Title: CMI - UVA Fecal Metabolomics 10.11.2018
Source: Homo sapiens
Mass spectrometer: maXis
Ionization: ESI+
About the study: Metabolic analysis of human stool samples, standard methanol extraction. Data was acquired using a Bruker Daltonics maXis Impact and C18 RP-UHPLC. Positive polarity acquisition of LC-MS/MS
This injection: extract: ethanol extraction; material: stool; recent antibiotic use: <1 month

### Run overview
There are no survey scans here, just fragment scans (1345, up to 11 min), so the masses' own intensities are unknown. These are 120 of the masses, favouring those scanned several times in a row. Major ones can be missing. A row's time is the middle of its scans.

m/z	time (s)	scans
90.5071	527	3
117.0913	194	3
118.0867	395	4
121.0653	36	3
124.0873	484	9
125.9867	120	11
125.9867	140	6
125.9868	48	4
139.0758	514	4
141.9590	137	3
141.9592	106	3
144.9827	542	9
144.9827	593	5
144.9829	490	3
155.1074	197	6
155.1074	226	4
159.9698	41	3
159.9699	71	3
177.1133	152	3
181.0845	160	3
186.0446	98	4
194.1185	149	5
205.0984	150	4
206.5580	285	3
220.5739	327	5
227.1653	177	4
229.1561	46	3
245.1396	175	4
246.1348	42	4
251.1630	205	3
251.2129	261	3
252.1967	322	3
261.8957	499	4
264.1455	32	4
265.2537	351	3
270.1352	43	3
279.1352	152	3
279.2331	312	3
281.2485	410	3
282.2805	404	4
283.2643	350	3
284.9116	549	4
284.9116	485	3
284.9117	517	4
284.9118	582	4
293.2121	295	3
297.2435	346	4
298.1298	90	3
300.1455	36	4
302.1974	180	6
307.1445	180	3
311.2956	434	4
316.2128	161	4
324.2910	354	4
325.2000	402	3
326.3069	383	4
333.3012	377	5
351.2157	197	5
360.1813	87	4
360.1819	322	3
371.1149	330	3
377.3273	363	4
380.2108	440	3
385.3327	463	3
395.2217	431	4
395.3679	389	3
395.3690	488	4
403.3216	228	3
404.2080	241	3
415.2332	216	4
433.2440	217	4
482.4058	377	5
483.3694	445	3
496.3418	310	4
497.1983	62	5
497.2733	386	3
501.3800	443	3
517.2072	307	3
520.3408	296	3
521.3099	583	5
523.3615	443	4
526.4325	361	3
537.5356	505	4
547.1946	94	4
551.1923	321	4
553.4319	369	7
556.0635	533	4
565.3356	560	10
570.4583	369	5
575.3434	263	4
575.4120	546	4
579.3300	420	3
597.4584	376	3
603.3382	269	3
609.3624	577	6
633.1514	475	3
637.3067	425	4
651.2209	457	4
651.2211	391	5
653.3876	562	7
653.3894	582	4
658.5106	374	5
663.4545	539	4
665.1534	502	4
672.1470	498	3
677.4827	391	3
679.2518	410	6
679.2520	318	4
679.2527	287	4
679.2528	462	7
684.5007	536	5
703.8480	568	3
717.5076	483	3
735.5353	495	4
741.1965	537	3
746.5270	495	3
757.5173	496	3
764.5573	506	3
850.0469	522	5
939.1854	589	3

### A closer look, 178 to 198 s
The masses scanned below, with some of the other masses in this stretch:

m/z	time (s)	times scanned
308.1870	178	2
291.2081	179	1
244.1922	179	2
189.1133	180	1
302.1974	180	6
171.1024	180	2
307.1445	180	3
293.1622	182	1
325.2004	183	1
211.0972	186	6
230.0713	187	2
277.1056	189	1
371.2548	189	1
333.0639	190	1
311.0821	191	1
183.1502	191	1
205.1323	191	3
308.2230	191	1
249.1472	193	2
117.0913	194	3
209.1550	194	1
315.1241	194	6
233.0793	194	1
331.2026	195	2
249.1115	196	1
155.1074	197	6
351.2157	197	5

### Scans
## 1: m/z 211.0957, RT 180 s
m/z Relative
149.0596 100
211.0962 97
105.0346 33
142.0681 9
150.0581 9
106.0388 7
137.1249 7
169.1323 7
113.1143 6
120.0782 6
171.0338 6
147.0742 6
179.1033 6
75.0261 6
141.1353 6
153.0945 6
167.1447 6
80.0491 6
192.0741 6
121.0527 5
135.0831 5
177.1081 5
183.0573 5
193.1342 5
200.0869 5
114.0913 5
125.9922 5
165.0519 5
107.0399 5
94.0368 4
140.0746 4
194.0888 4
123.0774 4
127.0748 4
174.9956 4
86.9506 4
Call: [M+H]+ of C11H14O4, probably 2-(2-Hydroxyethoxy)ethyl benzoate, O=C(OCCOCCO)c1ccccc1. A better scan would help confirm this.
Chance of each structure for C11H14O4 [M+H]+: 2-(2-Hydroxyethoxy)ethyl benzoate, O=C(OCCOCCO)c1ccccc1: 0.71; none of these: 0.29
Peak formulas, by exact mass: m/z 105.0346 C7H5O+ benzoyl; m/z 127.0748 C7H11O2+ (C4H4O2 lost); m/z 149.0596 C9H9O2+ (piece *CCOC(=O)c1ccccc1); m/z 211.0962 C11H15O4+ (precursor)

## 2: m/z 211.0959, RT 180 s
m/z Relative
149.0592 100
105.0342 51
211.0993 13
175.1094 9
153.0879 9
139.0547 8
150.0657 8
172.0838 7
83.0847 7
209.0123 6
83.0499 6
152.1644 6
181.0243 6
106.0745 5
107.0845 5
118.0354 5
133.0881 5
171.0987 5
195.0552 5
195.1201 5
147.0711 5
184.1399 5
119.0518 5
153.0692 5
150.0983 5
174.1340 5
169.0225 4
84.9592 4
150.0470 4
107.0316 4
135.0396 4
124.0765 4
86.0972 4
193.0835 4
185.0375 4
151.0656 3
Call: Composition C9H16NaO4+; not identified further. Another ion of the same compound would help confirm this.

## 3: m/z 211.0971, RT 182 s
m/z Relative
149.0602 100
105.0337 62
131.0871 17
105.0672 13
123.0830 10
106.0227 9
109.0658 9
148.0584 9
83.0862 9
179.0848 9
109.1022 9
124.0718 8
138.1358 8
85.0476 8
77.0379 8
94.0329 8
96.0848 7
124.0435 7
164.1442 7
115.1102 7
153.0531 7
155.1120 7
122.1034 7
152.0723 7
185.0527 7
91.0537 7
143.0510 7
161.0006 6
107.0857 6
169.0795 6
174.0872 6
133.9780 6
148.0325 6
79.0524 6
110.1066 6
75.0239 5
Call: Likely formula C11H14O4 ([M+H]+, ion C11H15O4+).
Chance of each structure for C11H14O4 [M+H]+: 2-(2-Hydroxyethoxy)ethyl benzoate, O=C(OCCOCCO)c1ccccc1: 0.38; 2-(methoxymethoxy)ethyl benzoate, COCOCCOC(=O)c1ccccc1: 0.25; none of these: 0.37
Peak formulas, by exact mass: m/z 77.0379 C6H5+ (C5H10O4 lost); m/z 83.0862 C6H11+ (C5H4O4 lost); m/z 91.0537 C7H7+ (C4H8O4 lost); m/z 105.0337 C7H5O+ (C4H10O3 lost); m/z 107.0857 C8H11+ (C3H4O4 lost); m/z 109.0658 C7H9O+ (C4H6O3 lost); m/z 109.1022 C8H13+ (C3H2O4 lost); m/z 131.0871 C10H11+ (CH4O4 lost); m/z 149.0602 C9H9O2+ (C2H6O2 lost)

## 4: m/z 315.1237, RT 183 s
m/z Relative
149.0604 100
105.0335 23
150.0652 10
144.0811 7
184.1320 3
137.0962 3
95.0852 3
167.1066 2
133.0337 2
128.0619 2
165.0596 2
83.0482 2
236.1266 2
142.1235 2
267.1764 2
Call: [M+H]+ of C18H18O5, probably Diethylene glycol dibenzoate, O=C(OCCOCCOC(=O)c1ccccc1)c1ccccc1.
Chance of each structure for C18H18O5 [M+H]+: Diethylene glycol dibenzoate, O=C(OCCOCCOC(=O)c1ccccc1)c1ccccc1: 0.80; none of these: 0.20
Peak formulas, by exact mass: m/z 105.0335 C7H5O+ benzoyl; m/z 149.0604 C9H9O2+ (piece *CCOC(=O)c1ccccc1)

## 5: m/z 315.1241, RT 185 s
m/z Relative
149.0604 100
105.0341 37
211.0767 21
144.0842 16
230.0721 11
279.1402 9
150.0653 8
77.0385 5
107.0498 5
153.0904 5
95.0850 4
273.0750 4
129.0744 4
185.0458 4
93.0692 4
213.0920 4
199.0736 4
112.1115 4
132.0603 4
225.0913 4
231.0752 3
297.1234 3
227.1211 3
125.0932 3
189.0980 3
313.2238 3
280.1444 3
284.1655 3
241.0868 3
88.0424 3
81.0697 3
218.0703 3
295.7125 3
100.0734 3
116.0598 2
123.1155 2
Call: [M+H]+ of C18H18O5, probably Diethylene glycol dibenzoate, O=C(OCCOCCOC(=O)c1ccccc1)c1ccccc1.
Chance of each structure for C18H18O5 [M+H]+: Diethylene glycol dibenzoate, O=C(OCCOCCOC(=O)c1ccccc1)c1ccccc1: 0.84; [[acetyloxy(phenyl)methoxy]-phenylmethyl] acetate, CC(=O)OC(OC(OC(C)=O)c1ccccc1)c1ccccc1: 0.03; none of these: 0.13
Peak formulas, by exact mass: m/z 77.0385 C6H5+ phenyl; m/z 95.0850 C7H11+; m/z 105.0341 C7H5O+ benzoyl; m/z 107.0498 C7H7O+ (piece *C(=O)c1ccccc1); m/z 149.0604 C9H9O2+ (piece *CCOC(=O)c1ccccc1); m/z 153.0904 C9H13O2+ (C9H6O3 lost); m/z 211.0767 C14H11O2+ (C4H8O3 lost); m/z 230.0721 C17H10O+•; m/z 273.0750 C15H13O5+ (C3H6 lost)

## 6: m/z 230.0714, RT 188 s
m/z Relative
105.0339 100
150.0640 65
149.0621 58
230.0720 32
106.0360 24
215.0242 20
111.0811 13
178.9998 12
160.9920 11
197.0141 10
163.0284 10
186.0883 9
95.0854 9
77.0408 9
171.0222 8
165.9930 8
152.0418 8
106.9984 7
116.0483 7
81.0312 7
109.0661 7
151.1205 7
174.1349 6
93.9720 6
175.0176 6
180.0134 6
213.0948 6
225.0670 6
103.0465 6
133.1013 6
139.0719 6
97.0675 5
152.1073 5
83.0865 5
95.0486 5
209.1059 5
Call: Fragments with one fitting formula: 109.0661 C7H9O+, 83.0865 C6H11+.

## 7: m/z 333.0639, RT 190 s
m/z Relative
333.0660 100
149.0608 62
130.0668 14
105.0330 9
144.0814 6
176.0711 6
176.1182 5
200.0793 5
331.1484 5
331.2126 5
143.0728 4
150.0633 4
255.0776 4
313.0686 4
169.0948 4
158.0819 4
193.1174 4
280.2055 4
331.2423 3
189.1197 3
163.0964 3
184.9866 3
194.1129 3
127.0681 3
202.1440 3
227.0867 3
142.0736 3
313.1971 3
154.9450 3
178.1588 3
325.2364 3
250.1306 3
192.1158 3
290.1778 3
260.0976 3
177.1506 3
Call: Tentatively Sulfadimethoxine, COc1cc(NS(=O)(=O)c2ccc(N)cc2)nc(OC)n1 (C12H14N4O4S, [M+Na]+). Another ion of the same compound would help confirm this.
Peak formulas, by exact mass: m/z 105.0330 C7H5O+; m/z 130.0668 C9H8N+; m/z 144.0814 C10H10N+ (C2H4N3NaO4S lost); m/z 149.0608 C9H9O2+ (C3H5N4NaO2S lost); m/z 158.0819 C7H12NO3+ (C5H2N3NaOS lost); m/z 176.0711 C10H10NO2+ (C2H4N3NaO2S lost); m/z 176.1182 C10H14N3+ (C2NNaO4S lost); m/z 200.0793 C9H11N3NaO+ (C3H3NO3S lost); m/z 333.0660 C12H14N4NaO4S+ (precursor)

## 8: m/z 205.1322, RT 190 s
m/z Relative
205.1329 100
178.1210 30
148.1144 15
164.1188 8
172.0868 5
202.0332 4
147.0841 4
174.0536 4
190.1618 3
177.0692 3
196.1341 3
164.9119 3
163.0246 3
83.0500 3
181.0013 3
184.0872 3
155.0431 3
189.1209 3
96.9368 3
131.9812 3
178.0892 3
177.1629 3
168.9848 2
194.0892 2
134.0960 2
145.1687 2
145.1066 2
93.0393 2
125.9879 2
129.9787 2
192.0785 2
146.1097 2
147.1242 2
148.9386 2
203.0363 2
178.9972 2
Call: Composition C10H18N2NaO+; not identified further. Another ion of the same compound would help confirm this.

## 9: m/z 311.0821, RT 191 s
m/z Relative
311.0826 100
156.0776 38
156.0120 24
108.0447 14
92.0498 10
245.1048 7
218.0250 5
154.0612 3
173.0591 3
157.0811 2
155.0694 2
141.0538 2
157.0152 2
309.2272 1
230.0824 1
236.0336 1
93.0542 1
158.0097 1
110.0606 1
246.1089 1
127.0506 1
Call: Elutes with scan 7, and the two masses fit one molecule, C12H14N4O4S, as [M+Na]+ there and [M+H]+ here. C12H14N4O4S, seen as [M+H]+. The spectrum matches Sulfadimethoxine, S(=O)(=O)(Nc1cc(OC)nc(OC)n1)c1ccc(N)cc1 (MSI level 2). Alternative with the same formula: Sulfadoxine (COc1ncnc(NS(=O)(=O)c2ccc(N)cc2)c1OC).
Peak formulas, by exact mass: m/z 92.0498 C6H6N+; m/z 108.0447 C6H6NO+; m/z 110.0606 C6H8NO+; m/z 127.0506 C5H7N2O2+ (C7H8N2O2S lost); m/z 154.0612 C6H8N3O2+ (C6H7NO2S lost); m/z 156.0120 C6H6NO2S+ (C6H9N3O2 lost); m/z 156.0776 C6H10N3O2+ (C6H5NO2S lost); m/z 218.0250 C6H8N3O4S+ (C6H7N lost); m/z 245.1048 C12H13N4O2+ (H2O2S lost); m/z 311.0826 C12H15N4O4S+ (precursor)

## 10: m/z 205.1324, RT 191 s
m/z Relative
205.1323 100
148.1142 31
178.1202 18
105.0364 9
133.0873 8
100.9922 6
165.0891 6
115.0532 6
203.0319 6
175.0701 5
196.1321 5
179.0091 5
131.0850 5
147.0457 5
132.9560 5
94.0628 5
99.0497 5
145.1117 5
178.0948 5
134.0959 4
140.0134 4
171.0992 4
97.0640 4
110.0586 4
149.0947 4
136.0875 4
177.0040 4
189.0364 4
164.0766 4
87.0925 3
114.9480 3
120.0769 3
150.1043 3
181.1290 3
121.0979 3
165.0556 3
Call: Composition C10H18N2NaO+; not identified further. Another ion of the same compound would help confirm this.

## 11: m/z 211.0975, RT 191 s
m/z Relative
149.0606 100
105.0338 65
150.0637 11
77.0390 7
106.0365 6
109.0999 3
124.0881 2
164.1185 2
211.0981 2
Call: [M+H]+ of C11H14O4, probably 2-(2-Hydroxyethoxy)ethyl benzoate, O=C(OCCOCCO)c1ccccc1.
Chance of each structure for C11H14O4 [M+H]+: 2-(2-Hydroxyethoxy)ethyl benzoate, O=C(OCCOCCO)c1ccccc1: 0.75; none of these: 0.25
Peak formulas, by exact mass: m/z 77.0390 C6H5+ phenyl; m/z 105.0338 C7H5O+ benzoyl; m/z 149.0606 C9H9O2+ (piece *CCOC(=O)c1ccccc1); m/z 211.0981 C11H15O4+ (precursor)

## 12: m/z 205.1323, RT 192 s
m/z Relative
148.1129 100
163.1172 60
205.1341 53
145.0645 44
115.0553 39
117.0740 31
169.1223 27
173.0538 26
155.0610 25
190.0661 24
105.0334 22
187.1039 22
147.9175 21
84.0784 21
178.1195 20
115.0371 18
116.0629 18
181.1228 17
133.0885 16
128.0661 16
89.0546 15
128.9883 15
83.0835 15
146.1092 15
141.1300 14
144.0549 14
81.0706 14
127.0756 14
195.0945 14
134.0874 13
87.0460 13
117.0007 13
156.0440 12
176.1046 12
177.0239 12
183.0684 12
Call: Fragments with one fitting formula: 81.0706 C6H9+.

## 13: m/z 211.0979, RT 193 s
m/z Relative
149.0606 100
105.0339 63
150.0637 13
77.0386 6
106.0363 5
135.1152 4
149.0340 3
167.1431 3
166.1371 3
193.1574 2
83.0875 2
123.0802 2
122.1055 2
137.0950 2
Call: [M+H]+ of C11H14O4, probably 2-(2-Hydroxyethoxy)ethyl benzoate, O=C(OCCOCCO)c1ccccc1. A better scan would help confirm this.
Chance of each structure for C11H14O4 [M+H]+: 2-(2-Hydroxyethoxy)ethyl benzoate, O=C(OCCOCCO)c1ccccc1: 0.75; none of these: 0.25
Peak formulas, by exact mass: m/z 77.0386 C6H5+ phenyl; m/z 105.0339 C7H5O+ benzoyl; m/z 149.0606 C9H9O2+ (piece *CCOC(=O)c1ccccc1)

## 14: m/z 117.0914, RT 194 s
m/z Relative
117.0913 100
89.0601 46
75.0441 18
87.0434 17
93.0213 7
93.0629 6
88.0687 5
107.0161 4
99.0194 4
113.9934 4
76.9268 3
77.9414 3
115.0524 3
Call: Likely formula C6H12O2 ([M+H]+, ion C6H13O2+). Likely class: Fatty Acyls. A better scan would help confirm this.
Chance of each structure for C6H12O2 [M+H]+: hexanoate, CCCCCC(=O)O: 0.33; 4-Methylvaleric acid, CC(C)CCC(=O)O: 0.06; 2-Methylvaleric Acid, CCCC(C)C(=O)O: 0.04; 2,2-dimethylbutyric acid, CCC(C)(C)C(=O)O: 0.03; 2-ethylbutyric acid, CCC(CC)C(=O)O: 0.03; none of these: 0.51
Peak formulas, by exact mass: m/z 75.0441 C3H7O2+ (C3H6 lost); m/z 87.0434 C4H7O2+ (C2H6 lost); m/z 89.0601 C4H9O2+ (C2H4 lost); m/z 117.0913 C6H13O2+ (precursor)

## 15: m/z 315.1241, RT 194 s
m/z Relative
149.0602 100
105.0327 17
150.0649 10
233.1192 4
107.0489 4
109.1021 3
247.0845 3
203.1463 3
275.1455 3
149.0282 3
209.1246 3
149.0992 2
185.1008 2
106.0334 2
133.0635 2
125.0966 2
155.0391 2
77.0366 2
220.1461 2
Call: [M+H]+ of C18H18O5, probably Diethylene glycol dibenzoate, O=C(OCCOCCOC(=O)c1ccccc1)c1ccccc1. A better scan would help confirm this.
Chance of each structure for C18H18O5 [M+H]+: Diethylene glycol dibenzoate, O=C(OCCOCCOC(=O)c1ccccc1)c1ccccc1: 0.84; none of these: 0.16
Peak formulas, by exact mass: m/z 105.0327 C7H5O+ benzoyl; m/z 149.0602 C9H9O2+ (piece *CCOC(=O)c1ccccc1)

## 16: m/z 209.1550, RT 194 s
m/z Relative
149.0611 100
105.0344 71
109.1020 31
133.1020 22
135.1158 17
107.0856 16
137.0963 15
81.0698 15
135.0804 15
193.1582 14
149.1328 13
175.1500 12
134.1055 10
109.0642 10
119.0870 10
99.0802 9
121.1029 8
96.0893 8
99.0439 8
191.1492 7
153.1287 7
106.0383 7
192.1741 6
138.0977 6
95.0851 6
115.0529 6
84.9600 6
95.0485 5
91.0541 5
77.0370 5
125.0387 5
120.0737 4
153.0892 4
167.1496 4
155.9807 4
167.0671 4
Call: Likely formula C13H20O2 ([M+H]+, ion C13H21O2+).
Chance of each structure for C13H20O2 [M+H]+: CC(=O)C=CC12OC1(C)CCCC2(C)C: 0.12; CC1=CC(=O)CC(C)(C)C1C=CC(C)O: 0.06; none of these: 0.82
Peak formulas, by exact mass: m/z 81.0698 C6H9+ (C7H12O2 lost); m/z 91.0541 C7H7+ (C6H14O2 lost); m/z 95.0485 C6H7O+ (C7H14O lost); m/z 95.0851 C7H11+ (C6H10O2 lost); m/z 99.0439 C5H7O2+ (C8H14 lost); m/z 99.0802 C6H11O+ (C7H10O lost); m/z 105.0344 C7H5O+; m/z 107.0856 C8H11+ (C5H10O2 lost); m/z 109.0642 C7H9O+ (C6H12O lost); m/z 109.1020 C8H13+ (C5H8O2 lost); m/z 119.0870 C9H11+ (C4H10O2 lost); m/z 133.1020 C10H13+ (C3H8O2 lost); m/z 135.0804 C9H11O+ (C4H10O lost); m/z 137.0963 C9H13O+ (C4H8O lost); m/z 149.1328 C11H17+ (C2H4O2 lost); m/z 153.1287 C10H17O+ (C3H4O lost)

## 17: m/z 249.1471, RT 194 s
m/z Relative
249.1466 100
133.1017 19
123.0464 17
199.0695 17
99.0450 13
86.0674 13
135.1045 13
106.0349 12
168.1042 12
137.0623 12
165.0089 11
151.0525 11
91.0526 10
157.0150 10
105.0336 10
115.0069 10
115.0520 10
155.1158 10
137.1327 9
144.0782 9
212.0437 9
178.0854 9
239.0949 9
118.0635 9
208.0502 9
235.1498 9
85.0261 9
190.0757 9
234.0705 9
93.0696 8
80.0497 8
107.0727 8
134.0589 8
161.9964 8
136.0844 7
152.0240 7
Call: Tentative composition C13H22NaO3+. Another ion of the same compound would help confirm this.

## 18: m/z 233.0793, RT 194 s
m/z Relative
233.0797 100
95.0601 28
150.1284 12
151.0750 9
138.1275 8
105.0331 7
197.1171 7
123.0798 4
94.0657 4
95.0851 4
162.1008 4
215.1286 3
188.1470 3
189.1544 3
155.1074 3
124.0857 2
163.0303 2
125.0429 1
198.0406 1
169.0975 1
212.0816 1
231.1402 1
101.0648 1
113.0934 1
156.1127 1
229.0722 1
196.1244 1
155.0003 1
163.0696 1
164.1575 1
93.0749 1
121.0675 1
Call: Tentative composition C11H14NaO4+. A better scan would help confirm this.

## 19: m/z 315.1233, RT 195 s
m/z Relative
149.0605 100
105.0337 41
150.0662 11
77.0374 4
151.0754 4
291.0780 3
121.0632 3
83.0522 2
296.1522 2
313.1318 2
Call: Tentatively Diethylene glycol dibenzoate, O=C(OCCOCCOC(=O)c1ccccc1)c1ccccc1 (C18H18O5, [M+H]+). Likely class: Benzene and substituted derivatives. A better scan would help confirm this.
Chance of each structure for C18H18O5 [M+H]+: Diethylene glycol dibenzoate, O=C(OCCOCCOC(=O)c1ccccc1)c1ccccc1: 0.68; none of these: 0.32
Peak formulas, by exact mass: m/z 105.0337 C7H5O+; m/z 149.0605 C9H9O2+ (C9H10O3 lost)

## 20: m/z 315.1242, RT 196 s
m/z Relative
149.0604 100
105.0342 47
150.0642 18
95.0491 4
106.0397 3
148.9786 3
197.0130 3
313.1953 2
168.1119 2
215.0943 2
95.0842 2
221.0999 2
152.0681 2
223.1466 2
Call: Tentatively Diethylene glycol dibenzoate, O=C(OCCOCCOC(=O)c1ccccc1)c1ccccc1 or a related isomer (C18H18O5, [M+H]+). A better scan would help confirm this.
Chance of each structure for C18H18O5 [M+H]+: Diethylene glycol dibenzoate, O=C(OCCOCCOC(=O)c1ccccc1)c1ccccc1: 0.39; none of these: 0.61
Peak formulas, by exact mass: m/z 105.0342 C7H5O+; m/z 149.0604 C9H9O2+ (C9H10O3 lost)

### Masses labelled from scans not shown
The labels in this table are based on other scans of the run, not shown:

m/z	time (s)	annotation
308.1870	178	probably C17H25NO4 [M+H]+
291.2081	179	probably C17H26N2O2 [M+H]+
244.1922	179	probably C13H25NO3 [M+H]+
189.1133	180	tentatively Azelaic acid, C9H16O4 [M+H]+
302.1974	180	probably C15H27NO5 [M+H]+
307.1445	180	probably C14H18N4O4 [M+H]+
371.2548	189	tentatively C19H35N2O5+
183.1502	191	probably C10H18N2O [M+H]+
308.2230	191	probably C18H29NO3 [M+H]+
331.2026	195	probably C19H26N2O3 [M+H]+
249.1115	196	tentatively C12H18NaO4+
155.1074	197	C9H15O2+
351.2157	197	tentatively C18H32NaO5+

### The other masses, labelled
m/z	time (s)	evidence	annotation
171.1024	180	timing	probably [M+H-H2O]+ of the molecule that gives 189.1133 (tentatively Azelaic acid)
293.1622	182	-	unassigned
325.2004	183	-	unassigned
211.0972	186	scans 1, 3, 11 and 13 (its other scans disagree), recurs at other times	likely 2-(2-Hydroxyethoxy)ethyl benzoate, C11H14O4 [M+H]+, usually a lab contaminant (perhaps background, or a peak's tail)
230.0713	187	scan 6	unassigned
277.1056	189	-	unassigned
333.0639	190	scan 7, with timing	probably [M+Na]+ of the molecule that gives 311.0821 (putatively Sulfadimethoxine or an isomer), often an added standard
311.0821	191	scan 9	putatively Sulfadimethoxine or an isomer, C12H14N4O4S [M+H]+, often an added standard
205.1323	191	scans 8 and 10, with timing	probably [M+Na]+ of the molecule that gives 183.1502 (C10H18N2O)
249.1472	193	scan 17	tentatively C13H22NaO3+
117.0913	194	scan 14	probably C6H12O2 [M+H]+
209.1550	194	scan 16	probably C13H20O2 [M+H]+
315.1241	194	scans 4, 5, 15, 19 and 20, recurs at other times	likely Diethylene glycol dibenzoate, C18H18O5 [M+H]+, usually a lab contaminant (perhaps background, or a peak's tail)
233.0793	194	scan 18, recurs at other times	tentatively C11H14NaO4+ (perhaps background, or a peak's tail)

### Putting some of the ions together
- At 180 s, 2 masses probably come from one molecule, tentatively Azelaic acid (C9H16O4): 189.1133 [M+H]+ and 171.1024 [M+H-H2O]+.
- At 191 s, 2 masses probably come from one molecule, putatively Sulfadimethoxine or an isomer (C12H14N4O4S), often an added standard: 311.0821 [M+H]+ and 333.0639 [M+Na]+.
- At 191 s, 2 masses probably come from one molecule, C10H18N2O: 183.1502 [M+H]+ and 205.1323 [M+Na]+.